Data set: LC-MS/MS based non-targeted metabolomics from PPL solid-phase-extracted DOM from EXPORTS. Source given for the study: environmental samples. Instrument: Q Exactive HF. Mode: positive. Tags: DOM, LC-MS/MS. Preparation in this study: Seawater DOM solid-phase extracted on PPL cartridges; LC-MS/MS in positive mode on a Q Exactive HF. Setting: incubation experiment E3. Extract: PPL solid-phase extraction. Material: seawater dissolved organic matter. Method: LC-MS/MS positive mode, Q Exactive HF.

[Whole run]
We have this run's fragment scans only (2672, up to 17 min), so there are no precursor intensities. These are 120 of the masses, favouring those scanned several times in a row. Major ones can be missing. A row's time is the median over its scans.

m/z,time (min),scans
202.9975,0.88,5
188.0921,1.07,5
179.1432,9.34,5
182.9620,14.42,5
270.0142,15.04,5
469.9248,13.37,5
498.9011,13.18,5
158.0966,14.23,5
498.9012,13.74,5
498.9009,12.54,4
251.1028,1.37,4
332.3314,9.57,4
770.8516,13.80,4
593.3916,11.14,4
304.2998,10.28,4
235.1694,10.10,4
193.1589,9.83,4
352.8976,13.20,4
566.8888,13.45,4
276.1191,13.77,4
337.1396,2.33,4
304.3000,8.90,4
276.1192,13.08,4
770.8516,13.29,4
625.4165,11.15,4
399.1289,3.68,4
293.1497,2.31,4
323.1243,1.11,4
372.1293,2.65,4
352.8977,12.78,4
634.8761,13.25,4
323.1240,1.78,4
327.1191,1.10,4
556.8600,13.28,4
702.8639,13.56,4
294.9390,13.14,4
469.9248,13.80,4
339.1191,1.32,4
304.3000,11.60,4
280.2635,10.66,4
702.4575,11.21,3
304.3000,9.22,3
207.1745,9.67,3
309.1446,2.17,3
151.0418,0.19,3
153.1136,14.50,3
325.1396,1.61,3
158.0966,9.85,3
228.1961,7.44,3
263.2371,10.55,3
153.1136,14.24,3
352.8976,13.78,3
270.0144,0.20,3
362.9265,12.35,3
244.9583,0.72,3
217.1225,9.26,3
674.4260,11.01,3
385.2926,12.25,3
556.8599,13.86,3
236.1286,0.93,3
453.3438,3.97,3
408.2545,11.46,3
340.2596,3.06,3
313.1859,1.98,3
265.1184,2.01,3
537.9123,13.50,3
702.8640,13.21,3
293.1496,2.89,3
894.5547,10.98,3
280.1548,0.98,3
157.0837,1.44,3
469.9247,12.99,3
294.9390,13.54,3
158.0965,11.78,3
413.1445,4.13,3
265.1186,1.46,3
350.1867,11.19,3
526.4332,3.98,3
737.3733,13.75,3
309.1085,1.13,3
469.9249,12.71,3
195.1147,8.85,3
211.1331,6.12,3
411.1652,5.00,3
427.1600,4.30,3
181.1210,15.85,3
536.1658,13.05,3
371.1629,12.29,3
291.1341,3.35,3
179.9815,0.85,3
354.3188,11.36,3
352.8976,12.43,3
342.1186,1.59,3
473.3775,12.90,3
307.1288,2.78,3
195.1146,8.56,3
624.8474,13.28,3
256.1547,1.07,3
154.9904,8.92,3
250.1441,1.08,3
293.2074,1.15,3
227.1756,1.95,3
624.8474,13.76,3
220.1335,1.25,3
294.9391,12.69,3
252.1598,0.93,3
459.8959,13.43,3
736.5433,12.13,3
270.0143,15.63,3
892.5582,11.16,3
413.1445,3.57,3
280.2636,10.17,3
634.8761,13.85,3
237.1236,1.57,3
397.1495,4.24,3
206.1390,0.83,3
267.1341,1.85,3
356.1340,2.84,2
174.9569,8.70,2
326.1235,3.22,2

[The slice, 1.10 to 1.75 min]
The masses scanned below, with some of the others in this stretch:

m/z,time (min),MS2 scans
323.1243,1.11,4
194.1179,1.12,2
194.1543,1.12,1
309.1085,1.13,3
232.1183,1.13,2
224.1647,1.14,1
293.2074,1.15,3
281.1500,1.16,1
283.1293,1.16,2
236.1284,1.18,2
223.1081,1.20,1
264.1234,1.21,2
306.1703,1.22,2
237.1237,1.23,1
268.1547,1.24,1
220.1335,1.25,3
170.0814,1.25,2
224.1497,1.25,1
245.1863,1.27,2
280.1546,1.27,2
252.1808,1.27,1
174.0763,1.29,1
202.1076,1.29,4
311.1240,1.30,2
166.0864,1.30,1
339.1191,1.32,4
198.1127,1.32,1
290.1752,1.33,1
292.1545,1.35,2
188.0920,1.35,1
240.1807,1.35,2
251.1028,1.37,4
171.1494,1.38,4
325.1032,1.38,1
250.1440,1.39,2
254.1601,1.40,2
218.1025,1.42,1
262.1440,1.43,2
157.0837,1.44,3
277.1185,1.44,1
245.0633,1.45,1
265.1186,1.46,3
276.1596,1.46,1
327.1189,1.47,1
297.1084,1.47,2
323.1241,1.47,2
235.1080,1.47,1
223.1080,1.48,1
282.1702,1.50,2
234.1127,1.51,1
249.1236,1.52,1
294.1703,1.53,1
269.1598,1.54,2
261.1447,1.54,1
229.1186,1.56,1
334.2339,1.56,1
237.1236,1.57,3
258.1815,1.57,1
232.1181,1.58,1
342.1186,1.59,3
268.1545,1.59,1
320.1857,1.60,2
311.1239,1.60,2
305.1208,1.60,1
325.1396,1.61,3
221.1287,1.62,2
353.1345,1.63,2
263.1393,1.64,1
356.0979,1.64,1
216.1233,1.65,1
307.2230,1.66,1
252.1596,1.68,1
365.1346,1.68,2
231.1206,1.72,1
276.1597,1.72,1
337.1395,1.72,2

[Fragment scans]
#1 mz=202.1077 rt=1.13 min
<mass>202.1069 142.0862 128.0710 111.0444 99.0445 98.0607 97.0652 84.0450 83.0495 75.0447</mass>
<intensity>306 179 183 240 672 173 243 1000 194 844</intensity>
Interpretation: Composition C9H16NO4+; not identified further.
Peaks: 75.0447: C3H7O2+ | 83.0495: C5H7O+ | 84.0450: C4H6NO+ | 97.0652: C6H9O+ | 98.0607: C5H8NO+ | 99.0445: C5H7O2+ | 111.0444: C6H7O2+ (C3H9NO2 lost) | 128.0710: C6H10NO2+ (C3H6O2 lost) | 142.0862: C7H12NO2+ (C2H4O2 lost) | 202.1069: C9H16NO4+ precursor

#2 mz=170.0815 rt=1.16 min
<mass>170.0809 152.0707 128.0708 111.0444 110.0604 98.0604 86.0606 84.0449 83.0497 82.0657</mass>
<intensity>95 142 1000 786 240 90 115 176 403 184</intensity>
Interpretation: Composition C8H12NO3+; not identified further. May be an in-source fragment.
Peaks: 82.0657: C5H8N+ (C3H4O3 lost) | 83.0497: C5H7O+ (C3H5NO2 lost) | 84.0449: C4H6NO+ (C4H6O2 lost) | 86.0606: C4H8NO+ (C4H4O2 lost) | 98.0604: C5H8NO+ (C3H4O2 lost) | 110.0604: C6H8NO+ (C2H4O2 lost) | 111.0444: C6H7O2+ (C2H5NO lost) | 128.0708: C6H10NO2+ (C2H2O lost) | 152.0707: C8H10NO2+ (H2O lost) | 170.0809: C8H12NO3+ precursor

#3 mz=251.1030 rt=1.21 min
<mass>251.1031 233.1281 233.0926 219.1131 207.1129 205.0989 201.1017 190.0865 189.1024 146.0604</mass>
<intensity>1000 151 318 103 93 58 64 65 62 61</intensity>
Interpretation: Composition C12H15N2O4+; not identified further.
Peaks: 146.0604: C9H8NO+ | 189.1024: C11H13N2O+ (CH2O3 lost) | 190.0865: C11H12NO2+ (CH3NO2 lost) | 207.1129: C11H15N2O2+ (CO2 lost) | 233.0926: C12H13N2O3+ (H2O lost) | 251.1031: C12H15N2O4+ precursor

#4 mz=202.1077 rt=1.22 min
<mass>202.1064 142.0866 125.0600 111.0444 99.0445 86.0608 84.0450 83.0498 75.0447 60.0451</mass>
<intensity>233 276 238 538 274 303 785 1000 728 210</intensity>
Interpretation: Composition C9H16NO4+; not identified further.
Peaks: 60.0451: C2H6NO+ | 75.0447: C3H7O2+ | 83.0498: C5H7O+ | 84.0450: C4H6NO+ | 86.0608: C4H8NO+ | 99.0445: C5H7O2+ | 111.0444: C6H7O2+ (C3H9NO2 lost) | 125.0600: C7H9O2+ (C2H7NO2 lost) | 142.0866: C7H12NO2+ (C2H4O2 lost) | 202.1064: C9H16NO4+ precursor

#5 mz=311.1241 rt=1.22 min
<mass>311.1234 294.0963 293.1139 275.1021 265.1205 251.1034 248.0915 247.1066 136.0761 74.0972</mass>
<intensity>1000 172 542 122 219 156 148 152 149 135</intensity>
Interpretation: Composition C14H19N2O6+; not identified further.
Peaks: 74.0972: C4H12N+ | 136.0761: C8H10NO+ | 251.1034: C12H15N2O4+ (C2H4O2 lost) | 293.1139: C14H17N2O5+ (H2O lost) | 311.1234: C14H19N2O6+ precursor

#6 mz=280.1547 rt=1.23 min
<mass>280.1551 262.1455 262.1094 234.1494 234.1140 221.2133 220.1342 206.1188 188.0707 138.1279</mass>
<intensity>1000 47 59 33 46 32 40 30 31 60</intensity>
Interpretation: Composition C15H22NO4+; not identified further.
Peaks: 138.1279: C9H16N+ | 206.1188: C12H16NO2+ (C3H6O2 lost) | 220.1342: C13H18NO2+ (C2H4O2 lost) | 234.1140: C13H16NO3+ (C2H6O lost) | 234.1494: C14H20NO2+ (CH2O2 lost) | 262.1455: C15H20NO3+ (H2O lost) | 280.1551: C15H22NO4+ precursor

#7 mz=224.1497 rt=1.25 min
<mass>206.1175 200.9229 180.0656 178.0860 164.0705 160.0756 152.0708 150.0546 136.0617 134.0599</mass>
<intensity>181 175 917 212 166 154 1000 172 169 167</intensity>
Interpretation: By mass alone: 136.0617 C5H6N5+. Commonly read as 136.0617 (protonated adenine), though other structures fit.

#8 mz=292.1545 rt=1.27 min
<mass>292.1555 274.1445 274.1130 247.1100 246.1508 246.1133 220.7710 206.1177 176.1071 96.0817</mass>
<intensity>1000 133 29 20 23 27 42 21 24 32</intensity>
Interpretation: Composition C16H22NO4+; not identified further.
Peaks: 96.0817: C6H10N+ | 176.1071: C11H14NO+ | 206.1177: C12H16NO2+ (C4H6O2 lost) | 246.1133: C14H16NO3+ (C2H6O lost) | 274.1445: C16H20NO3+ (H2O lost) | 292.1555: C16H22NO4+ precursor

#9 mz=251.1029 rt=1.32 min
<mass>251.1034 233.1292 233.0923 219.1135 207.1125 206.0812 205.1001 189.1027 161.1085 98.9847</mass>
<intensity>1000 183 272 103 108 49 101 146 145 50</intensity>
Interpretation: Composition C12H15N2O4+; not identified further.
Peaks: 161.1085: C10H13N2+ (C2H2O4 lost) | 189.1027: C11H13N2O+ (CH2O3 lost) | 206.0812: C11H12NO3+ (CH3NO lost) | 207.1125: C11H15N2O2+ (CO2 lost) | 233.0923: C12H13N2O3+ (H2O lost) | 251.1034: C12H15N2O4+ precursor

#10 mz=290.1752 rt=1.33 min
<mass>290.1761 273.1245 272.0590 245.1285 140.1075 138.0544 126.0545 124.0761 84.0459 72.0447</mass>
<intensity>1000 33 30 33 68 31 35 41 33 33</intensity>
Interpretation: Composition C17H24NO3+; not identified further.
Peaks: 72.0447: C3H6NO+ | 124.0761: C7H10NO+ | 126.0545: C6H8NO2+ | 138.0544: C7H8NO2+ | 140.1075: C8H14NO+ | 290.1761: C17H24NO3+ precursor

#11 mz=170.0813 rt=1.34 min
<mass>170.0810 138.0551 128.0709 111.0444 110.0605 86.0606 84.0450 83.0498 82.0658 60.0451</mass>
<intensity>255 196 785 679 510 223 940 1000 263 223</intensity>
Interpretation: Composition C8H12NO3+; not identified further.
Peaks: 60.0451: C2H6NO+ | 82.0658: C5H8N+ (C3H4O3 lost) | 83.0498: C5H7O+ (C3H5NO2 lost) | 84.0450: C4H6NO+ (C4H6O2 lost) | 86.0606: C4H8NO+ (C4H4O2 lost) | 110.0605: C6H8NO+ (C2H4O2 lost) | 111.0444: C6H7O2+ (C2H5NO lost) | 128.0709: C6H10NO2+ (C2H2O lost) | 138.0551: C7H8NO2+ (CH4O lost) | 170.0810: C8H12NO3+ precursor

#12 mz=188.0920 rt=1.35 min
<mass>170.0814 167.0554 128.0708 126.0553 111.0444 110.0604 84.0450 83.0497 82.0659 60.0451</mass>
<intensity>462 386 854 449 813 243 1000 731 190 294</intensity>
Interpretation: Composition C8H14NO4+; not identified further. Likely class: Organooxygen compounds.
Peaks: 60.0451: C2H6NO+ | 82.0659: C5H8N+ | 83.0497: C5H7O+ | 84.0450: C4H6NO+ | 110.0604: C6H8NO+ (C2H6O3 lost) | 111.0444: C6H7O2+ (C2H7NO2 lost) | 126.0553: C6H8NO2+ (C2H6O2 lost) | 128.0708: C6H10NO2+ (C2H4O2 lost) | 170.0814: C8H12NO3+ (H2O lost)

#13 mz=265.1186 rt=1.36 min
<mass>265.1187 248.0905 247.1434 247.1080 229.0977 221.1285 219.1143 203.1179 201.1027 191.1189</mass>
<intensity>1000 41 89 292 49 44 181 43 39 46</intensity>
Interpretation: Composition C13H17N2O4+; not identified further.
Peaks: 191.1189: C11H15N2O+ (C2H2O3 lost) | 201.1027: C12H13N2O+ (CH2O2 + H2O lost) | 203.1179: C12H15N2O+ (CH2O3 lost) | 219.1143: C12H15N2O2+ (CH2O2 lost) | 221.1285: C12H17N2O2+ (CO2 lost) | 229.0977: C13H13N2O2+ (2 H2O lost) | 247.1080: C13H15N2O3+ (H2O lost) | 265.1187: C13H17N2O4+ precursor

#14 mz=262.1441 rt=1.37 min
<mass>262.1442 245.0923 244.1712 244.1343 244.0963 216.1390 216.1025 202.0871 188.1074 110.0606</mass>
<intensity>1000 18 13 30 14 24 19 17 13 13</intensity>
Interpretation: Composition C15H20NO3+; not identified further.
Peaks: 110.0606: C6H8NO+ | 188.1074: C12H14NO+ (C3H6O2 lost) | 202.0871: C12H12NO2+ (C3H8O lost) | 216.1025: C13H14NO2+ (C2H6O lost) | 216.1390: C14H18NO+ (CH2O2 lost) | 244.1343: C15H18NO2+ (H2O lost) | 262.1442: C15H20NO3+ precursor

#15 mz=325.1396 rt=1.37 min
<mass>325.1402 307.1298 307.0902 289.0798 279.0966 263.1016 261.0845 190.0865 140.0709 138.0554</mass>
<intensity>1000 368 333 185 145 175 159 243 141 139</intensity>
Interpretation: Composition C15H21N2O6+; not identified further.
Peaks: 138.0554: C7H8NO2+ | 140.0709: C7H10NO2+ | 190.0865: C11H12NO2+ | 307.1298: C15H19N2O5+ (H2O lost) | 325.1402: C15H21N2O6+ precursor

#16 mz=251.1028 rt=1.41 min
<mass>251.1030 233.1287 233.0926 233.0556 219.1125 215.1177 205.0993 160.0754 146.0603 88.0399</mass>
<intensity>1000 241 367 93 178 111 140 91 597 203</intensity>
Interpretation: Composition C12H15N2O4+; not identified further.
Peaks: 88.0399: C3H6NO2+ | 146.0603: C9H8NO+ | 160.0754: C10H10NO+ (C2H5NO3 lost) | 233.0926: C12H13N2O3+ (H2O lost) | 251.1030: C12H15N2O4+ precursor

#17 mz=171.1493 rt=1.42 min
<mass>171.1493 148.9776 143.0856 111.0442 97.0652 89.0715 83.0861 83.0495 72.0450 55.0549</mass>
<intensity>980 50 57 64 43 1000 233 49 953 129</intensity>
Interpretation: Ion C9H19N2O+, likely [M+H]+ of C9H18N2O; structure open.
Possible structures for C9H18N2O [M+H]+ (probability): 3-Cyclohexyl-1,1-dimethylurea, CN(C)C(=O)NC1CCCCC1 0.43 | something else 0.57
Peaks: 55.0549: C4H7+ | 72.0450: C3H6NO+ (C6H13N lost) | 83.0495: C5H7O+ (C4H12N2 lost) | 83.0861: C6H11+ (C3H8N2O lost) | 89.0715: C3H9N2O+ (C6H10 lost) | 97.0652: C6H9O+ (C3H10N2 lost) | 171.1493: C9H19N2O+ precursor

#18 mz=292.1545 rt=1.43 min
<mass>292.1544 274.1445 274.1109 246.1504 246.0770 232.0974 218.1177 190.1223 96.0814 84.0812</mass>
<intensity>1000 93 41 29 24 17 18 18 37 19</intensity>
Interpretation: Composition C16H22NO4+; not identified further.
Peaks: 84.0812: C5H10N+ | 96.0814: C6H10N+ | 218.1177: C13H16NO2+ (C3H6O2 lost) | 232.0974: C13H14NO3+ (C3H8O lost) | 246.1504: C15H20NO2+ (CH2O2 lost) | 274.1445: C16H20NO3+ (H2O lost) | 292.1544: C16H22NO4+ precursor

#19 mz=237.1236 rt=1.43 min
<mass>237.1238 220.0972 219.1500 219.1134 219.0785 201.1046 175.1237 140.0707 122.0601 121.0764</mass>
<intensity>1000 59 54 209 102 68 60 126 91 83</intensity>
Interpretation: Composition C12H17N2O3+; not identified further.
Peaks: 121.0764: C7H9N2+ | 122.0601: C7H8NO+ | 140.0707: C7H10NO2+ (C5H7NO lost) | 175.1237: C11H15N2+ (CH2O3 lost) | 219.1134: C12H15N2O2+ (H2O lost) | 220.0972: C12H14NO3+ (NH3 lost) | 237.1238: C12H17N2O3+ precursor

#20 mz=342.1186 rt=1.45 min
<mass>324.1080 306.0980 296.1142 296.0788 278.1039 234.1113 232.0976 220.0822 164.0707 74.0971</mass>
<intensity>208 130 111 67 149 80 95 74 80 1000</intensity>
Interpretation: Ion C15H20NO8+, likely [M+H]+ of C15H19NO8; structure open.
Peaks: 74.0971: C4H12N+ | 164.0707: C9H10NO2+ | 220.0822: C8H14NO6+ | 232.0976: C13H14NO3+ | 278.1039: C14H16NO5+ (CH2O2 + H2O lost) | 296.1142: C14H18NO6+ (CH2O2 lost) | 306.0980: C15H16NO6+ (2 H2O lost) | 324.1080: C15H18NO7+ (H2O lost)

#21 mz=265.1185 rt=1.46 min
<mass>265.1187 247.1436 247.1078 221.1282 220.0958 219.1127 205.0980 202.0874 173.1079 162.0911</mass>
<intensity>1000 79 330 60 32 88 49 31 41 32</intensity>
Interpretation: Composition C13H17N2O4+; not identified further.
Peaks: 162.0911: C10H12NO+ | 173.1079: C11H13N2+ (C2H4O4 lost) | 202.0874: C12H12NO2+ (CH5NO2 lost) | 205.0980: C11H13N2O2+ (C2H4O2 lost) | 219.1127: C12H15N2O2+ (CH2O2 lost) | 221.1282: C12H17N2O2+ (CO2 lost) | 247.1078: C13H15N2O3+ (H2O lost) | 265.1187: C13H17N2O4+ precursor

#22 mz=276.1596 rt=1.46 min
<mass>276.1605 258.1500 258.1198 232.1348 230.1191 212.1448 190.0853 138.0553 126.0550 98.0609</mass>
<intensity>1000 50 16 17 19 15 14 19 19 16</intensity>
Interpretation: Composition C16H22NO3+; not identified further.
Peaks: 98.0609: C5H8NO+ | 126.0550: C6H8NO2+ | 138.0553: C7H8NO2+ | 212.1448: C15H18N+ (CH2O2 + H2O lost) | 230.1191: C14H16NO2+ (C2H6O lost) | 232.1348: C14H18NO2+ (C2H4O lost) | 258.1500: C16H20NO2+ (H2O lost) | 276.1605: C16H22NO3+ precursor

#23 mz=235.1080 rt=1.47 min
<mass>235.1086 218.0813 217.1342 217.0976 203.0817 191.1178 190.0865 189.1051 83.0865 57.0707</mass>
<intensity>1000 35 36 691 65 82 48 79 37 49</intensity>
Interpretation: Composition C12H15N2O3+; not identified further.
Peaks: 57.0707: C4H9+ | 83.0865: C6H11+ | 190.0865: C11H12NO2+ (CH3NO lost) | 191.1178: C11H15N2O+ (CO2 lost) | 203.0817: C11H11N2O2+ (CH4O lost) | 217.0976: C12H13N2O2+ (H2O lost) | 218.0813: C12H12NO3+ (NH3 lost) | 235.1086: C12H15N2O3+ precursor

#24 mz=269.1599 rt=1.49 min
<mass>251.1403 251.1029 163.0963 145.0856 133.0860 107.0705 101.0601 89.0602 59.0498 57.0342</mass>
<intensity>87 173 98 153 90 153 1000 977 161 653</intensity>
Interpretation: Formula candidates: C11H25O7+, score 0.73. The first would be C11H24O7 as [M+H]+. If C11H25O7+: fragments: 163.0963 C7H15O4+, 145.0856 C7H13O3+, 133.0860 C6H13O3+, 107.0705 C4H11O3+, 101.0601 C5H9O2+, 89.0602 C4H9O2+, 59.0498 C3H7O+, 57.0342 C3H5O+.

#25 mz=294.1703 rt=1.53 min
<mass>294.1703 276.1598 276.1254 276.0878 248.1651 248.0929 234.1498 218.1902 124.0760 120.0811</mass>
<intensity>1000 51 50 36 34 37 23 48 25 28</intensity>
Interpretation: Composition C16H24NO4+; not identified further.
Peaks: 120.0811: C8H10N+ | 124.0760: C7H10NO+ | 234.1498: C14H20NO2+ (C2H4O2 lost) | 248.1651: C15H22NO2+ (CH2O2 lost) | 276.1598: C16H22NO3+ (H2O lost) | 294.1703: C16H24NO4+ precursor

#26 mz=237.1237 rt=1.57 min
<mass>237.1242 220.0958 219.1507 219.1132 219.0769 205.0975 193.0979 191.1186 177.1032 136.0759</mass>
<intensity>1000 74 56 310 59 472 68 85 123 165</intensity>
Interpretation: Composition C12H17N2O3+; not identified further.
Peaks: 136.0759: C8H10NO+ | 177.1032: C10H13N2O+ (C2H4O2 lost) | 191.1186: C11H15N2O+ (CH2O2 lost) | 193.0979: C10H13N2O2+ (C2H4O lost) | 205.0975: C11H13N2O2+ (CH4O lost) | 219.1132: C12H15N2O2+ (H2O lost) | 237.1242: C12H17N2O3+ precursor

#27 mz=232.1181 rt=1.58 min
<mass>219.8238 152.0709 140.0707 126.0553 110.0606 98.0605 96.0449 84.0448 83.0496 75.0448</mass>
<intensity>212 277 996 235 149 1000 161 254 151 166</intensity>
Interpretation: Composition C10H18NO5+; not identified further.
Peaks: 75.0448: C3H7O2+ | 83.0496: C5H7O+ | 84.0448: C4H6NO+ | 96.0449: C5H6NO+ | 98.0605: C5H8NO+ | 110.0606: C6H8NO+ | 126.0553: C6H8NO2+ | 140.0707: C7H10NO2+ (C3H8O3 lost) | 152.0709: C8H10NO2+

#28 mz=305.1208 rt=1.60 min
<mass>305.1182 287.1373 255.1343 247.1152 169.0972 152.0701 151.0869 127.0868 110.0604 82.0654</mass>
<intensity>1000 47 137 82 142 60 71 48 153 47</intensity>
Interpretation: By mass alone: 151.0869 C8H11N2O+, 127.0868 C6H11N2O+, 110.0604 C6H8NO+, 82.0654 C5H8N+.

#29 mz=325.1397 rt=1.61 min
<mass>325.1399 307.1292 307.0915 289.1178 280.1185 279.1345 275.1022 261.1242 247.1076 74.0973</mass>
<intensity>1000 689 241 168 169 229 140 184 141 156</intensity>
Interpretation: Composition C15H21N2O6+; not identified further.
Peaks: 74.0973: C4H12N+ | 247.1076: C13H15N2O3+ (C2H6O3 lost) | 261.1242: C14H17N2O3+ (CH2O2 + H2O lost) | 279.1345: C14H19N2O4+ (CH2O2 lost) | 280.1185: C14H18NO5+ (CH3NO lost) | 307.1292: C15H19N2O5+ (H2O lost) | 325.1399: C15H21N2O6+ precursor

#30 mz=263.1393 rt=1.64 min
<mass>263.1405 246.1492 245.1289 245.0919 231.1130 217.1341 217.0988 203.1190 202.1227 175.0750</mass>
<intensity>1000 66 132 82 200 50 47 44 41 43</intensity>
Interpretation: Composition C14H19N2O3+; not identified further.
Peaks: 175.0750: C11H11O2+ (C3H8N2O lost) | 202.1227: C13H16NO+ (CH3NO2 lost) | 203.1190: C12H15N2O+ (C2H4O2 lost) | 217.0988: C12H13N2O2+ (C2H6O lost) | 217.1341: C13H17N2O+ (CH2O2 lost) | 231.1130: C13H15N2O2+ (CH4O lost) | 245.1289: C14H17N2O2+ (H2O lost) | 263.1405: C14H19N2O3+ precursor

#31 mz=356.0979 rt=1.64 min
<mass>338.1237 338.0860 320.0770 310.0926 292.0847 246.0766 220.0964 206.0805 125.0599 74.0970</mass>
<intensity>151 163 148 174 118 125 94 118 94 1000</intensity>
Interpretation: Ion formula probably C15H18NO9+.
Peaks: 74.0970: C4H12N+ | 125.0599: C7H9O2+ | 246.0766: C13H12NO4+ | 310.0926: C14H16NO7+ (CH2O2 lost) | 320.0770: C15H14NO7+ (2 H2O lost)

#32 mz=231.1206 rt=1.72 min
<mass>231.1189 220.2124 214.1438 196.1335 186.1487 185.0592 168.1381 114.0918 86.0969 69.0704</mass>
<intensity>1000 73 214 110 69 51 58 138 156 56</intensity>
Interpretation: By mass alone: 114.0918 C6H12NO+, 86.0969 C5H12N+, 69.0704 C5H9+. Commonly read as 86.0969 (leucine or isoleucine immonium), though other structures fit.

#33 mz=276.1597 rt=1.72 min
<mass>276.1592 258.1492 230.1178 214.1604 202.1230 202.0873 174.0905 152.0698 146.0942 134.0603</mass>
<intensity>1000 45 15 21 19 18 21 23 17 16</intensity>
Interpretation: Composition C16H22NO3+; not identified further.
Peaks: 134.0603: C8H8NO+ | 202.0873: C12H12NO2+ (C4H10O lost) | 202.1230: C13H16NO+ (C3H6O2 lost) | 214.1604: C15H20N+ (CH2O3 lost) | 230.1178: C14H16NO2+ (C2H6O lost) | 258.1492: C16H20NO2+ (H2O lost) | 276.1592: C16H22NO3+ precursor

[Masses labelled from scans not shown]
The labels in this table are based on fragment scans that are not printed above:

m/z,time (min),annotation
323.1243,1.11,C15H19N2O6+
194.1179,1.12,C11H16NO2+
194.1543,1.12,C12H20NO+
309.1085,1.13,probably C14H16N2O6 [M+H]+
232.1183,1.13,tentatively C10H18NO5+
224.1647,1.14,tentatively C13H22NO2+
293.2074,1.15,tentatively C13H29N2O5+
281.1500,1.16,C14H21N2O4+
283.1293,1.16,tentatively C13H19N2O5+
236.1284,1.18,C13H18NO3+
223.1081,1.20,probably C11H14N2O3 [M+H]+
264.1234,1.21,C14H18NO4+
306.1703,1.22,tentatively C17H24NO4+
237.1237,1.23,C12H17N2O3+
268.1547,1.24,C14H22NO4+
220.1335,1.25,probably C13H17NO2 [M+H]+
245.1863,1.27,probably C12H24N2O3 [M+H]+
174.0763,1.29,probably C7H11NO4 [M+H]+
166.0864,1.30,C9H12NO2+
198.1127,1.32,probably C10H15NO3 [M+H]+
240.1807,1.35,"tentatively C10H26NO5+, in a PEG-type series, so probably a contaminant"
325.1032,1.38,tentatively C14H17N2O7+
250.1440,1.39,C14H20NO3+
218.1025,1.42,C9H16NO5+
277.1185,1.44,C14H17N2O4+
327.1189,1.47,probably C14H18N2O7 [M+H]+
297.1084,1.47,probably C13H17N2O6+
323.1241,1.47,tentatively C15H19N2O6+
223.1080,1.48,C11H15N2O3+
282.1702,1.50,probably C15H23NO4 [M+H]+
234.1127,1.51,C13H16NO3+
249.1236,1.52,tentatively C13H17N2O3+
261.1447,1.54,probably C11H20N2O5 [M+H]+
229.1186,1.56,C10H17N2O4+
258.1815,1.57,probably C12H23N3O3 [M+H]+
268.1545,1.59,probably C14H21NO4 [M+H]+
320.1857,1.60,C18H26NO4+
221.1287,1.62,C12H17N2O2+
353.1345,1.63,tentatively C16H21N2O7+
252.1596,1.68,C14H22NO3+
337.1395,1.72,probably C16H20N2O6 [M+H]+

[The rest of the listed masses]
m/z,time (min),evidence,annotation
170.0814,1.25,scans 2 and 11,C8H12NO3+
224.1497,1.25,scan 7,unknown
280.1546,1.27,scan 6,C15H22NO4+
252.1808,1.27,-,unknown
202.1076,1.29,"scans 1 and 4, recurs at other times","C9H16NO4+ (perhaps background, or a peak's tail)"
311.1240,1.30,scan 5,C14H19N2O6+
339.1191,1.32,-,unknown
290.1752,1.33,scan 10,C17H24NO3+
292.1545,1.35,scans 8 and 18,C16H22NO4+
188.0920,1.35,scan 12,C8H14NO4+
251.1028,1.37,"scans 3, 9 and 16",C12H15N2O4+
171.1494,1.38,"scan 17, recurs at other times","probably C9H18N2O [M+H]+ (perhaps background, or a peak's tail)"
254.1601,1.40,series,"probably an ethoxylated polymer, in a series with steps of C2H4O"
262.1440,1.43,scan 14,C15H20NO3+
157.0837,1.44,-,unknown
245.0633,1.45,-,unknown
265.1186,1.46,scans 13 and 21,C13H17N2O4+
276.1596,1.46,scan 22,C16H22NO3+
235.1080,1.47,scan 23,C12H15N2O3+
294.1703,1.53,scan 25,C16H24NO4+
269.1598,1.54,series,"probably an ethoxylated polymer, in a series with steps of C2H4O"
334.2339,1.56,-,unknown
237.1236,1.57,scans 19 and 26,C12H17N2O3+
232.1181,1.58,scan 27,C10H18NO5+
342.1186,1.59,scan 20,probably C15H19NO8 [M+H]+
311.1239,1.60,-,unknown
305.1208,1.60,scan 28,unknown
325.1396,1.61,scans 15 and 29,C15H21N2O6+
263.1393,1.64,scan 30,C14H19N2O3+
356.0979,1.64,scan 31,tentatively C15H18NO9+
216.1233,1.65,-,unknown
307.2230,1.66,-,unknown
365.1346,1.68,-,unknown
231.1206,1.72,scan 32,unknown
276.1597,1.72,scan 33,C16H22NO3+